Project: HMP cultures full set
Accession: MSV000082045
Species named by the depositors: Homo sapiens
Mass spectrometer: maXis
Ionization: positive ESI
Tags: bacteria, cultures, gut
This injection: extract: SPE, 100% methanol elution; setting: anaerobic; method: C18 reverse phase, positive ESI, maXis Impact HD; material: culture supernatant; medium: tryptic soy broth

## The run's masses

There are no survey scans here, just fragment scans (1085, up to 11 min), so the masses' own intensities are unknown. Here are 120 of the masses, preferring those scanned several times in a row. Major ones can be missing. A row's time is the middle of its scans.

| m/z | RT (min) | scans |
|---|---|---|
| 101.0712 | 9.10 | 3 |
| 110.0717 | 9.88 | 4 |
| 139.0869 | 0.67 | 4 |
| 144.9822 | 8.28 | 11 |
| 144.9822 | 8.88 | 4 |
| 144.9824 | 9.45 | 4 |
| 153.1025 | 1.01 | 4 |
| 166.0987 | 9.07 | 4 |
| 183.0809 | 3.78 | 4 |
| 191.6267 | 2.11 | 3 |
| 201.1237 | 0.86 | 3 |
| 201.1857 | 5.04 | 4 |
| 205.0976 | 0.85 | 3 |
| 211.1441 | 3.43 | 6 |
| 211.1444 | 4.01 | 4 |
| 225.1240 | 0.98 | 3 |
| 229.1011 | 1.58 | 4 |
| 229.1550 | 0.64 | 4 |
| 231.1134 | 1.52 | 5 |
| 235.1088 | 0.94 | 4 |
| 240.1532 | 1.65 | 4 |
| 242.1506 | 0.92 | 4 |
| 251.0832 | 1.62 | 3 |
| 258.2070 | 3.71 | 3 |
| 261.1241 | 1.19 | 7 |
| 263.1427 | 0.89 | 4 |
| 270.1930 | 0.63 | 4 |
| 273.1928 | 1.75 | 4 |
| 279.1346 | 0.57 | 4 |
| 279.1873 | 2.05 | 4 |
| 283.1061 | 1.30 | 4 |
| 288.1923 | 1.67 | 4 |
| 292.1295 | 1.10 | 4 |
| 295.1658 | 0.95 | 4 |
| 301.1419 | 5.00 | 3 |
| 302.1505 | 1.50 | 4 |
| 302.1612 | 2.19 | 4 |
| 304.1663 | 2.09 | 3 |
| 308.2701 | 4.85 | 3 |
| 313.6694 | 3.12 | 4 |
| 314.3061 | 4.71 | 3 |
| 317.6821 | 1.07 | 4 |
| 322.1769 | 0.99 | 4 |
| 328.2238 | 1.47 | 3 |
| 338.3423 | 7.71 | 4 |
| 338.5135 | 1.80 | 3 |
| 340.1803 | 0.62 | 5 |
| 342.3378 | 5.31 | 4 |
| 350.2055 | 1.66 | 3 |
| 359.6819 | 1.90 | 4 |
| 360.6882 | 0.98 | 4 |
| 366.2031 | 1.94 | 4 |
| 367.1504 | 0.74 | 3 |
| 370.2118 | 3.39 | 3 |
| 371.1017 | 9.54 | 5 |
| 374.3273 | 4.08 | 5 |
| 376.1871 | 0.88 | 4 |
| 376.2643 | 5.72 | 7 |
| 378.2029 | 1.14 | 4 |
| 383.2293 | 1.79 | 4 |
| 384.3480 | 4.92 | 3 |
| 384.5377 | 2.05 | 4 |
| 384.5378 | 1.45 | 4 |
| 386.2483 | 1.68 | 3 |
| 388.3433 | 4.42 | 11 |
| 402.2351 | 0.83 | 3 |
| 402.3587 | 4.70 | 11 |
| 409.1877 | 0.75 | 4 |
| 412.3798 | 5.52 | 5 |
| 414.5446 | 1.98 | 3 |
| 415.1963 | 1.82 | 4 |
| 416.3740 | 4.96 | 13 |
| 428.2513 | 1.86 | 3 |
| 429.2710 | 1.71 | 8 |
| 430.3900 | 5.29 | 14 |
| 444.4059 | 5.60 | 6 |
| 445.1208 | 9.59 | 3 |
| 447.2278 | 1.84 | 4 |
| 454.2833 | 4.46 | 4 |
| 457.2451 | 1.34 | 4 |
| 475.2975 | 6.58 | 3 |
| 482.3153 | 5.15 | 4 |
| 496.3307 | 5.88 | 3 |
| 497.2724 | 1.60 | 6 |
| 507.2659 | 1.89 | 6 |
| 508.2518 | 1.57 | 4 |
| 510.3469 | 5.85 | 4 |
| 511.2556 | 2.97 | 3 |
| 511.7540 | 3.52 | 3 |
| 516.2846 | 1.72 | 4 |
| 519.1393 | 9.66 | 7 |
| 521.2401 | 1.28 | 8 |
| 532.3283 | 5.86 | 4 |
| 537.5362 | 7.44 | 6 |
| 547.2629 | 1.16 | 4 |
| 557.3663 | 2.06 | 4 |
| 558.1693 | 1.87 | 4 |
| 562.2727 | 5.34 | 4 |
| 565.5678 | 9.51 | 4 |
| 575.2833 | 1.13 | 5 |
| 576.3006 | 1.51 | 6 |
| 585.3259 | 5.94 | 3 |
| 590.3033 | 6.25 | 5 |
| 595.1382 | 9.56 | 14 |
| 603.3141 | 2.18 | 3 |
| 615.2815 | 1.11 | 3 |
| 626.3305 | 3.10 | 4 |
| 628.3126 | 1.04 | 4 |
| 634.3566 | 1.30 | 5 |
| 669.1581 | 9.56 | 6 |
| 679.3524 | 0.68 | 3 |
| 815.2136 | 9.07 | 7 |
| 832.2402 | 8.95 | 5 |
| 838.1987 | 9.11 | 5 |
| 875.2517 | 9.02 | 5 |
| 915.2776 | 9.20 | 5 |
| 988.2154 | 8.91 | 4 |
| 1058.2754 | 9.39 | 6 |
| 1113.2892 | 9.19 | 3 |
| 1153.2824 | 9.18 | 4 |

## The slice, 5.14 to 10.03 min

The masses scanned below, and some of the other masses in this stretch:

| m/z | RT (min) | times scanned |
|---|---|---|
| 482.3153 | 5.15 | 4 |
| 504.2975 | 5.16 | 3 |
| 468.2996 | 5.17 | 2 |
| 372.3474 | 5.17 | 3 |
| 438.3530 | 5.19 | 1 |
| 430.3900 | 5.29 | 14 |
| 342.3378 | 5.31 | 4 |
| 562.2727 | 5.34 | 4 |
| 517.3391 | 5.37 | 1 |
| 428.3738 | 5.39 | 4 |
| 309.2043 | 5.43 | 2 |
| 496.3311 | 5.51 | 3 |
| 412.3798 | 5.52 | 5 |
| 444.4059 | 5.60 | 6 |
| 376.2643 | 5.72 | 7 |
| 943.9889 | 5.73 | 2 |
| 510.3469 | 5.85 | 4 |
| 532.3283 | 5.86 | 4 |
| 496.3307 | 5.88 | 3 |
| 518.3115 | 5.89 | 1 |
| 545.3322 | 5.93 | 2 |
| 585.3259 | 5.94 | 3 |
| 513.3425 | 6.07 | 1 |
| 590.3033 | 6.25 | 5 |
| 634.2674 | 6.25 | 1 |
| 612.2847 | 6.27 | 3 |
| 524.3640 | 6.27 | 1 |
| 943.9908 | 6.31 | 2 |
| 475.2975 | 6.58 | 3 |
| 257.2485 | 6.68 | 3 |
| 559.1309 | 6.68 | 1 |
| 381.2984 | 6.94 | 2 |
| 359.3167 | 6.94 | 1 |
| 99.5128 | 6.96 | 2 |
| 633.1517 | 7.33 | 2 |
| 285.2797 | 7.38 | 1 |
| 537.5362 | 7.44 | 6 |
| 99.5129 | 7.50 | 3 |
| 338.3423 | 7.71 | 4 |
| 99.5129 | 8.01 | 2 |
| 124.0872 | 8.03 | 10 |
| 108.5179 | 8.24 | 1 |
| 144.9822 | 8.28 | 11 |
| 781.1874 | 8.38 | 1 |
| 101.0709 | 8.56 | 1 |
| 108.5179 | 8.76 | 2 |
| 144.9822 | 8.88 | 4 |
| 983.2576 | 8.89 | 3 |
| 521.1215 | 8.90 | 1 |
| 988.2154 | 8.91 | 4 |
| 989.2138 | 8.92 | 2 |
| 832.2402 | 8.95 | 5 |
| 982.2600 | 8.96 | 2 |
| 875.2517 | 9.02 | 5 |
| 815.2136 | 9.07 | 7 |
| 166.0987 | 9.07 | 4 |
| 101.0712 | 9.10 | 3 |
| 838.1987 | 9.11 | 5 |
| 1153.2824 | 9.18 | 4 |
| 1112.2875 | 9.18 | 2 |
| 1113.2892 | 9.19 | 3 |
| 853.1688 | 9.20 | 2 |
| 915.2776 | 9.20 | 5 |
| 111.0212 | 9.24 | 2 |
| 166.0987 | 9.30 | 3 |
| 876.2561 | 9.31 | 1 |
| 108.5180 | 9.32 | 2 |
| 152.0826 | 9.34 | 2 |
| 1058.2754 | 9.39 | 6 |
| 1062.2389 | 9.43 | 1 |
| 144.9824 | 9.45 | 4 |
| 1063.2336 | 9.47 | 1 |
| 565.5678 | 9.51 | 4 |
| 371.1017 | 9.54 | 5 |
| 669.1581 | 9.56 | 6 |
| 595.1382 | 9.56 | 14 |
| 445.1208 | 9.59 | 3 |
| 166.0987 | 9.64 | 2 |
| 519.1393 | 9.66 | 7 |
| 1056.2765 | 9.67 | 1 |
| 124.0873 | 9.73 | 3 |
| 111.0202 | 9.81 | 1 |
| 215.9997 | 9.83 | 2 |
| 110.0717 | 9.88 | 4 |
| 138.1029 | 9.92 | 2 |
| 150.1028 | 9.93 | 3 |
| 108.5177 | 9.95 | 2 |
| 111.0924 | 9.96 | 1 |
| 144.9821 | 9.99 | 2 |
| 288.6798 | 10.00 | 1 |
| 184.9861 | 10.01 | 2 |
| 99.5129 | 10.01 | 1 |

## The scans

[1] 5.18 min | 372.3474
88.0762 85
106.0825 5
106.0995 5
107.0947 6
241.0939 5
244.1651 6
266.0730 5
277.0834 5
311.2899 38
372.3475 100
The ion is C22H46NO3+. Confidence 0.98. Likely class: Fatty Acyls.
Possible structures for C22H45NO3 [M+H]+ (probability): 2-(2-hydroxyethylamino)ethyl octadecanoate, CCCCCCCCCCCCCCCCCC(=O)OCCNCCO, p=0.10; N,N-bis(2-hydroxyethyl)octadecanamide, CCCCCCCCCCCCCCCCCC(=O)N(CCO)CCO, p=0.04; something else, p=0.86
Peaks: 88.0762 = C4H10NO+; 372.3475 = C22H46NO3+ (precursor)

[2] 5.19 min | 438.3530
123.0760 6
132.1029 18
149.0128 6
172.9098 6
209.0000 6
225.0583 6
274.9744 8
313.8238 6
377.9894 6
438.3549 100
Tentative composition C24H49NNaO4+. This ion alone may not settle the call.

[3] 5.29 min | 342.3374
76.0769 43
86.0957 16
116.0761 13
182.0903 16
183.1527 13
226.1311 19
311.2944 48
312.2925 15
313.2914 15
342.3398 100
Tentative composition C21H44NO2+.

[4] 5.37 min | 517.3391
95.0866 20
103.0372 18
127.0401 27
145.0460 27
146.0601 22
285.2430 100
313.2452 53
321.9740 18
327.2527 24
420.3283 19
Fragments with one fitting formula: 95.0866 C7H11+.

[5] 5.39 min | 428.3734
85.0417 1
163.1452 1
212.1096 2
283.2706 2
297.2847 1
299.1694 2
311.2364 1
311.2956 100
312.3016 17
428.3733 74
Tentative composition C25H50NO4+. A better scan would help confirm this. Confidence 0.88.
Peaks: 311.2956 = C20H39O2+ loss of C5H11NO2; 428.3733 = C25H50NO4+ (precursor)

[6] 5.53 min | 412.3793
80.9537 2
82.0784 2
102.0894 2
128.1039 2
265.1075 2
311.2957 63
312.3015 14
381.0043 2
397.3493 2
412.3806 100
Tentative composition C25H50NO3+. Confidence 0.74.
Possible structures for C25H50NO3 [M]+ (probability): 2-(4-methylmorpholin-4-ium-4-yl)ethyl octadecanoate, CCCCCCCCCCCCCCCCCC(=O)OCC[N+]1(C)CCOCC1, p=0.24; something else, p=0.76
Peaks: 311.2957 = C20H39O2+ loss of C5H11NO; 412.3806 = C25H50NO3+ (precursor)

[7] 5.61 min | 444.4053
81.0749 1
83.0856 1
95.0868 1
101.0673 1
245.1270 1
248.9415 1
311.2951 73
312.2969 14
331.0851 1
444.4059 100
Tentative composition C26H54NO4+. A better scan would help confirm this. Confidence 0.82.
Peaks: 311.2951 = C20H39O2+ loss of C6H15NO2; 444.4059 = C26H54NO4+ (precursor)

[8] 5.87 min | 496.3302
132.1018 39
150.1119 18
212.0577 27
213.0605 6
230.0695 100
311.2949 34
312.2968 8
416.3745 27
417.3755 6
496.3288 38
Ion C24H50NO7S+, likely [M+H]+ of C24H49NO7S; structure open. Confidence 0.91.
Possible structures for C24H49NO7S [M+H]+ (probability): CCCCCCCCCCCCCCCCCC(=O)OCCN(CCO)CCOS(=O)(=O)O (in silico), p=0.21; something else, p=0.79
Peaks: 132.1018 = C6H14NO2+; 150.1119 = C6H16NO3+; 212.0577 = C6H14NO5S+; 230.0695 = C6H16NO6S+; 311.2949 = C20H39O2+ loss of C4H11NO5S; 416.3745 = C24H50NO4+ loss of SO3; 496.3288 = C24H50NO7S+ (precursor)

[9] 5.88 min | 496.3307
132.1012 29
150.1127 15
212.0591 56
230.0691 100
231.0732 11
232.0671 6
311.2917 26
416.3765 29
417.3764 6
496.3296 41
Ion C24H50NO7S+, likely [M+H]+ of C24H49NO7S; structure open. Confidence 0.91.
Possible structures for C24H49NO7S [M+H]+ (probability): CCCCCCCCCCCCCCCCCC(=O)OCCN(CCO)CCOS(=O)(=O)O (in silico), p=0.21; something else, p=0.79
Peaks: 132.1012 = C6H14NO2+; 150.1127 = C6H16NO3+; 212.0591 = C6H14NO5S+; 230.0691 = C6H16NO6S+; 416.3765 = C24H50NO4+ loss of SO3; 496.3296 = C24H50NO7S+ (precursor)

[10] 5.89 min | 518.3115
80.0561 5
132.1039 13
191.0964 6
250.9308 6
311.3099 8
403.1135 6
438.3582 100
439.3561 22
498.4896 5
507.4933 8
Comes out with scan 8, and the two masses fit one molecule, C24H49NO7S, as [M+H]+ there and [M+Na]+ here. So this ion is probably C24H49NNaO7S+.
Peaks: 438.3582 = C24H49NNaO4+ loss of SO3

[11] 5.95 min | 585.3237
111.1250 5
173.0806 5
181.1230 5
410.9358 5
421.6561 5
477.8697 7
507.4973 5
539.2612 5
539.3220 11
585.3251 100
Precursor loses CH2O2 to 539.3220.

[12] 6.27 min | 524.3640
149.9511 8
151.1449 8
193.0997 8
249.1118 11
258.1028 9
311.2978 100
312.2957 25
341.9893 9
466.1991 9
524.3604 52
No confident match or formula.

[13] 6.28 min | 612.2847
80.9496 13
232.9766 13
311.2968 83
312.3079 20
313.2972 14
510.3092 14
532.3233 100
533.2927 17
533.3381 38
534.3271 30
No confident match or formula.

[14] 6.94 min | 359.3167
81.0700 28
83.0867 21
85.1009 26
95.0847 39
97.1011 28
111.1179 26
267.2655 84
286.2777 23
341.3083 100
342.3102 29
The ion is C21H43O4+. A better scan would help confirm this.

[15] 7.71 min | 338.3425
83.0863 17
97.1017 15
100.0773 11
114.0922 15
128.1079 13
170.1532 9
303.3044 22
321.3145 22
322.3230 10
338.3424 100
Ion C22H44NO+, likely [M+H]+ of C22H43NO; structure open. Confidence 0.95. Likely class: Fatty Acyls.
Peaks: 83.0863 = C6H11+; 97.1017 = C7H13+; 114.0922 = C6H12NO+; 128.1079 = C7H14NO+; 170.1532 = C10H20NO+ loss of C12H24; 303.3044 = C22H39+ loss of H2O + NH3; 321.3145 = C22H41O+ loss of NH3; 338.3424 = C22H44NO+ (precursor)

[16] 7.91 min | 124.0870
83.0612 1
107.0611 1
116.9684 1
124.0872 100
The ion is C6H10N3+. Confidence 0.99. Likely class: Diazines.
Peaks: 83.0612 = C4H7N2+ loss of C2H3N; 107.0611 = C6H7N2+ loss of NH3; 124.0872 = C6H10N3+ (precursor)

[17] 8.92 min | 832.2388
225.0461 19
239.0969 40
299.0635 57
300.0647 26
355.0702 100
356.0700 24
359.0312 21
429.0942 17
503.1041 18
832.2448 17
Reads as siloxane background ion. Confidence 0.95.

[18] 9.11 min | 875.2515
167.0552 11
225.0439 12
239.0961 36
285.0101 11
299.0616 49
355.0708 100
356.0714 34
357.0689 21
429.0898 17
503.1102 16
Reads as siloxane background ion. Confidence 0.95.

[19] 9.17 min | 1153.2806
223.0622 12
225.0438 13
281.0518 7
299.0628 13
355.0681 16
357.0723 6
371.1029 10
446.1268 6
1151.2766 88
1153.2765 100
Reads as siloxane background ion. A better scan would help confirm this. Confidence 0.93.

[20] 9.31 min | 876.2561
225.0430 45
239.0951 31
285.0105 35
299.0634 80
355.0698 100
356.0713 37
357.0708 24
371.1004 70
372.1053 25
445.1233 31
Reads as siloxane background ion. Confidence 0.95.

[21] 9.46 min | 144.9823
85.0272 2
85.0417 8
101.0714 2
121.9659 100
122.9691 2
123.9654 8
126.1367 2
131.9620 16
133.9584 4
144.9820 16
Reads as inorganic or metal-containing ion. Confidence 0.80.

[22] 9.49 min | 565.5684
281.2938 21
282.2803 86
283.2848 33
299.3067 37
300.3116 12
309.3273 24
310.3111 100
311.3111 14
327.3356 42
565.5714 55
[M+H]+ of C36H72N2O2; probably N-[2-(hexadecanoylamino)ethyl]octadecanamide, CCCCCCCCCCCCCCCCCC(=O)NCCNC(=O)CCCCCCCCCCCCCCC or a near isomer. Confidence 0.71.
Peaks: 281.2938 = C18H37N2+; 282.2803 = C18H36NO+; 299.3067 = C18H39N2O+; 309.3273 = C20H41N2+; 310.3111 = C20H40NO+; 327.3356 = C20H43N2O+; 565.5714 = C36H73N2O2+ (precursor)

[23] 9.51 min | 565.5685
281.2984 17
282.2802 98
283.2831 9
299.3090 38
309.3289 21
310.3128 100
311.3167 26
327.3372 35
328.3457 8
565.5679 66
[M+H]+ of C36H72N2O2; probably N-[2-(hexadecanoylamino)ethyl]octadecanamide, CCCCCCCCCCCCCCCCCC(=O)NCCNC(=O)CCCCCCCCCCCCCCC or a near isomer. Confidence 0.73. Likely class: Fatty Acyls.
Peaks: 282.2802 = C18H36NO+; 309.3289 = C20H41N2+; 310.3128 = C20H40NO+; 327.3372 = C20H43N2O+; 565.5679 = C36H73N2O2+ (precursor)

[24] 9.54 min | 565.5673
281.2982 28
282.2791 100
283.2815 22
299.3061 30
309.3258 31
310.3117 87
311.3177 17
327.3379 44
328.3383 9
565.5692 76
[M+H]+ of C36H72N2O2; probably N-[2-(hexadecanoylamino)ethyl]octadecanamide, CCCCCCCCCCCCCCCCCC(=O)NCCNC(=O)CCCCCCCCCCCCCCC or a near isomer. Confidence 0.73. Likely class: Fatty Acyls.
Peaks: 282.2791 = C18H36NO+; 299.3061 = C18H39N2O+; 309.3258 = C20H41N2+; 310.3117 = C20H40NO+; 327.3379 = C20H43N2O+; 565.5692 = C36H73N2O2+ (precursor)

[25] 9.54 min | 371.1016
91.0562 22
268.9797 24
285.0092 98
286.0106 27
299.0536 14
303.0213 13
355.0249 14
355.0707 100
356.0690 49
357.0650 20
Reads as siloxane background ion. Confidence 0.95.

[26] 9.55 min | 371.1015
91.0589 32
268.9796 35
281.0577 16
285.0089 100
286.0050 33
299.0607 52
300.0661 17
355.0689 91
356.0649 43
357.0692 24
Reads as siloxane background ion. Confidence 0.95.

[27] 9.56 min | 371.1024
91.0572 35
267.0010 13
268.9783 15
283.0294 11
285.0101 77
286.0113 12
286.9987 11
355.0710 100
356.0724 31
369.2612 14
Reads as siloxane background ion. Confidence 0.95.

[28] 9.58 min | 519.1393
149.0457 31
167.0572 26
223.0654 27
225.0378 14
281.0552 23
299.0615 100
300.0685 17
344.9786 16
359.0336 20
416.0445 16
Reads as siloxane background ion. A better scan would help confirm this. Confidence 0.93.

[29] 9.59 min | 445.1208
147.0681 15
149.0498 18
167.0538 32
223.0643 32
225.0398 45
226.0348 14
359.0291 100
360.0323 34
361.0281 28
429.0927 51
Tentative composition C20H26KN2O5S+. A better scan would help confirm this. Confidence 0.69.
Peaks: 147.0681 = C9H9NO+•; 167.0538 = C9H11OS+; 361.0281 = C14H14KN2O5S+ loss of C6H12

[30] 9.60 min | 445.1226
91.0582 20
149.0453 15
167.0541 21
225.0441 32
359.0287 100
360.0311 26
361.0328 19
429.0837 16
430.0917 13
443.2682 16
Tentative composition C20H26KN2O5S+. A better scan would help confirm this.

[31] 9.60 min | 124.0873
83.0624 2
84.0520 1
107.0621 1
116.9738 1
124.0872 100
Tentative composition C6H10N3+.

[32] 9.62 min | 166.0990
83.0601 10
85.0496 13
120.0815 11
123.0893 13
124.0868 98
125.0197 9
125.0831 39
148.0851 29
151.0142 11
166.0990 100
Fragments with one fitting formula: 120.0815 C8H10N+, 83.0601 C4H7N2+.

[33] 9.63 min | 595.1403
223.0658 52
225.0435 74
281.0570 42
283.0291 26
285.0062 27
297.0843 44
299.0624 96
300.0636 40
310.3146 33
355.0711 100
Reads as siloxane background ion. Confidence 0.95.

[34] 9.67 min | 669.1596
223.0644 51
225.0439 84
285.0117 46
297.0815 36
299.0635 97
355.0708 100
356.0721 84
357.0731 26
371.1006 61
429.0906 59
Reads as siloxane background ion. Confidence 0.95.

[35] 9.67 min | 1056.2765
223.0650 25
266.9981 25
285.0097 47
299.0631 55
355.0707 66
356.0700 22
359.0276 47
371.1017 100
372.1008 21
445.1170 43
Reads as siloxane background ion. Confidence 0.95.

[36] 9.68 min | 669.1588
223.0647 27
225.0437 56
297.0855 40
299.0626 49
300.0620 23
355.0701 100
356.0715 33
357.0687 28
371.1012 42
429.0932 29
Reads as siloxane background ion. Confidence 0.95.

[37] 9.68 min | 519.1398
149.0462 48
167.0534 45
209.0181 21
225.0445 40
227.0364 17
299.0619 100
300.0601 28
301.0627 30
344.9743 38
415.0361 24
Reads as siloxane background ion. A better scan would help confirm this. Confidence 0.93.

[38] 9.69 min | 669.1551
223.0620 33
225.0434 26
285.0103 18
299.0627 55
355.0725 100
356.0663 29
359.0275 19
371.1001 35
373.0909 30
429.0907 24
Reads as siloxane background ion. Confidence 0.95.

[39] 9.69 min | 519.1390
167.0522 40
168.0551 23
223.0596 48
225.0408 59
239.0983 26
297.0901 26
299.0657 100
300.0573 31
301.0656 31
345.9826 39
Reads as siloxane background ion. A better scan would help confirm this. Confidence 0.93.

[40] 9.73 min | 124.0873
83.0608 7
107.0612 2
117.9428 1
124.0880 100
The ion is C6H10N3+. Confidence 1.00.
Peaks: 83.0608 = C4H7N2+ loss of C2H3N; 107.0612 = C6H7N2+ loss of NH3; 124.0880 = C6H10N3+ (precursor)

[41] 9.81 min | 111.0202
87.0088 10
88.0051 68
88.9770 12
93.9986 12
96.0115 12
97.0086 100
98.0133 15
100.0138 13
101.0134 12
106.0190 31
Not annotated.

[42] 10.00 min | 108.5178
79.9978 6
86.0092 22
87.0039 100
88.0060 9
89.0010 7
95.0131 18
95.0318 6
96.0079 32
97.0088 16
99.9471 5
Not annotated.

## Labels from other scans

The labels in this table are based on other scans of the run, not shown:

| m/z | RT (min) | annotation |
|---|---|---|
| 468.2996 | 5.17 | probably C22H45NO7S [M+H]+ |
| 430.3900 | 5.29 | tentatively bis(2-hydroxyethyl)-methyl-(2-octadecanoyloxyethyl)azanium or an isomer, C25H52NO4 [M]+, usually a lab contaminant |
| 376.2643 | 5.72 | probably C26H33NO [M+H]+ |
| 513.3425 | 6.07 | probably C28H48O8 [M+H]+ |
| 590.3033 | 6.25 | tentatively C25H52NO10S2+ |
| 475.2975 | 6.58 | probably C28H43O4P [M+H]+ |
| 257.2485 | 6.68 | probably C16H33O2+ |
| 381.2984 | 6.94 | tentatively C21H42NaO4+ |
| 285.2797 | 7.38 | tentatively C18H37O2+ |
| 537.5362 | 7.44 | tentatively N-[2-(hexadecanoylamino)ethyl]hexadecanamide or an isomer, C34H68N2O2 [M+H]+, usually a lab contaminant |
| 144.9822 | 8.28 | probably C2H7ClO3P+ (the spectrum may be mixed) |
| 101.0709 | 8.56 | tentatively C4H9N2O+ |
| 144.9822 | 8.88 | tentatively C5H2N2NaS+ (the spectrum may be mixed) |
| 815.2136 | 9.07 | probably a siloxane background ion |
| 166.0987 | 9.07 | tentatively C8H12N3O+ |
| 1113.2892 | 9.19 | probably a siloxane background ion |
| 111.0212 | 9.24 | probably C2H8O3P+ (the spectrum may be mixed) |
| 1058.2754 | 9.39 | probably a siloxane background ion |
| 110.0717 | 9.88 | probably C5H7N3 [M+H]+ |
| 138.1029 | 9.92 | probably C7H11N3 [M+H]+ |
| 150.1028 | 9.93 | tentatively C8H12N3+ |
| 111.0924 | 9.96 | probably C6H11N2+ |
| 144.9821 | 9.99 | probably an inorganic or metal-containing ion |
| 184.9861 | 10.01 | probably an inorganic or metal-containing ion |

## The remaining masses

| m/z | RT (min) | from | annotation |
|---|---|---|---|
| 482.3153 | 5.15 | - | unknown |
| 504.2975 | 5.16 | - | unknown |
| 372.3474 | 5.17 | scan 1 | C22H46NO3+ |
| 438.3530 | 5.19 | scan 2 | tentatively C24H49NNaO4+ |
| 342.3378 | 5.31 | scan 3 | tentatively C21H44NO2+ |
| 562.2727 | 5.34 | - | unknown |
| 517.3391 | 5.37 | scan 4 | unknown |
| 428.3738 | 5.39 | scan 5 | tentatively C25H50NO4+ |
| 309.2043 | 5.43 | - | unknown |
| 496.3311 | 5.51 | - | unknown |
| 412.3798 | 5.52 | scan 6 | tentatively C25H50NO3+ |
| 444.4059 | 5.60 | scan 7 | tentatively C26H54NO4+ |
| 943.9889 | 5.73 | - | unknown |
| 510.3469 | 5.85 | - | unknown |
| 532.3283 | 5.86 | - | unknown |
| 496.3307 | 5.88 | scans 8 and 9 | probably C24H49NO7S [M+H]+ |
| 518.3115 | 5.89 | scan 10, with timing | probably [M+Na]+ of the molecule that gives 496.3307 (C24H49NO7S) |
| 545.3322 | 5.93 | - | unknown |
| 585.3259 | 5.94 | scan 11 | unknown |
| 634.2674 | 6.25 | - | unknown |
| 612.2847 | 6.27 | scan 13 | unknown |
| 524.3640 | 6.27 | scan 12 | unknown |
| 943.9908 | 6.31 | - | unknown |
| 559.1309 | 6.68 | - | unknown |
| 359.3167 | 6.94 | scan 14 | probably C21H43O4+ |
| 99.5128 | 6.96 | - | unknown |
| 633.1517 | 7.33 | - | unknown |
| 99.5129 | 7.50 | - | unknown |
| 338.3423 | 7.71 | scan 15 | probably C22H43NO [M+H]+ |
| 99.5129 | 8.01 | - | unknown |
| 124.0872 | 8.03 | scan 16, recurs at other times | C6H10N3+ (perhaps background, or a peak's tail) |
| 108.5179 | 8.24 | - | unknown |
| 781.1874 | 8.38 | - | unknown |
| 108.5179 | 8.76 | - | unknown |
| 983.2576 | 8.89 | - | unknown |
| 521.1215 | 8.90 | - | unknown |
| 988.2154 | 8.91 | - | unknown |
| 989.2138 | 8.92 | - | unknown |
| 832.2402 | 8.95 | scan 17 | probably a siloxane background ion |
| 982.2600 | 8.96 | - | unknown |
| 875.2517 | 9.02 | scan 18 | probably a siloxane background ion |
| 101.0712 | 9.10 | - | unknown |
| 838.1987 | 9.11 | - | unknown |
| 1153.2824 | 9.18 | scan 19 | probably a siloxane background ion |
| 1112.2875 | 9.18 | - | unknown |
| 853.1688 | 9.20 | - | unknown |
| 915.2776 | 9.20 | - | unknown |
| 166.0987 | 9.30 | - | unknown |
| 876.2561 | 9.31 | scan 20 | probably a siloxane background ion |
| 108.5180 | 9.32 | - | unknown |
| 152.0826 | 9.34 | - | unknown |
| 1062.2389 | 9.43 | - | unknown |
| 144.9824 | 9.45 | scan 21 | probably an inorganic or metal-containing ion |
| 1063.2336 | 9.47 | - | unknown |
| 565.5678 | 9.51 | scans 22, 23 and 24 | likely N-[2-(hexadecanoylamino)ethyl]octadecanamide or an isomer, C36H72N2O2 [M+H]+, usually a lab contaminant |
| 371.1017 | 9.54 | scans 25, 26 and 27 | probably a siloxane background ion |
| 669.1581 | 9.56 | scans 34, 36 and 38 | probably a siloxane background ion |
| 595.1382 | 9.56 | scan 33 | probably a siloxane background ion |
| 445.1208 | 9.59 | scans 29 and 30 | tentatively C20H26KN2O5S+ |
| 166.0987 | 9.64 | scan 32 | unknown |
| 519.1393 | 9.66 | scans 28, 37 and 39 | probably a siloxane background ion |
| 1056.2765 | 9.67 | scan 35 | probably a siloxane background ion |
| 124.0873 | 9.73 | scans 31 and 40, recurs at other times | tentatively C6H10N3+ (perhaps background, or a peak's tail) |
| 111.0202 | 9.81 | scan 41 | unknown |
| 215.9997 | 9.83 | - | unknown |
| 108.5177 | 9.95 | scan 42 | unknown |
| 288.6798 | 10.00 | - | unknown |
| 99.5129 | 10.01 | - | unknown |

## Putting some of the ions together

- At 5.88 min, 2 masses probably come from one molecule, C24H49NO7S: 496.3307 [M+H]+ and 518.3115 [M+Na]+.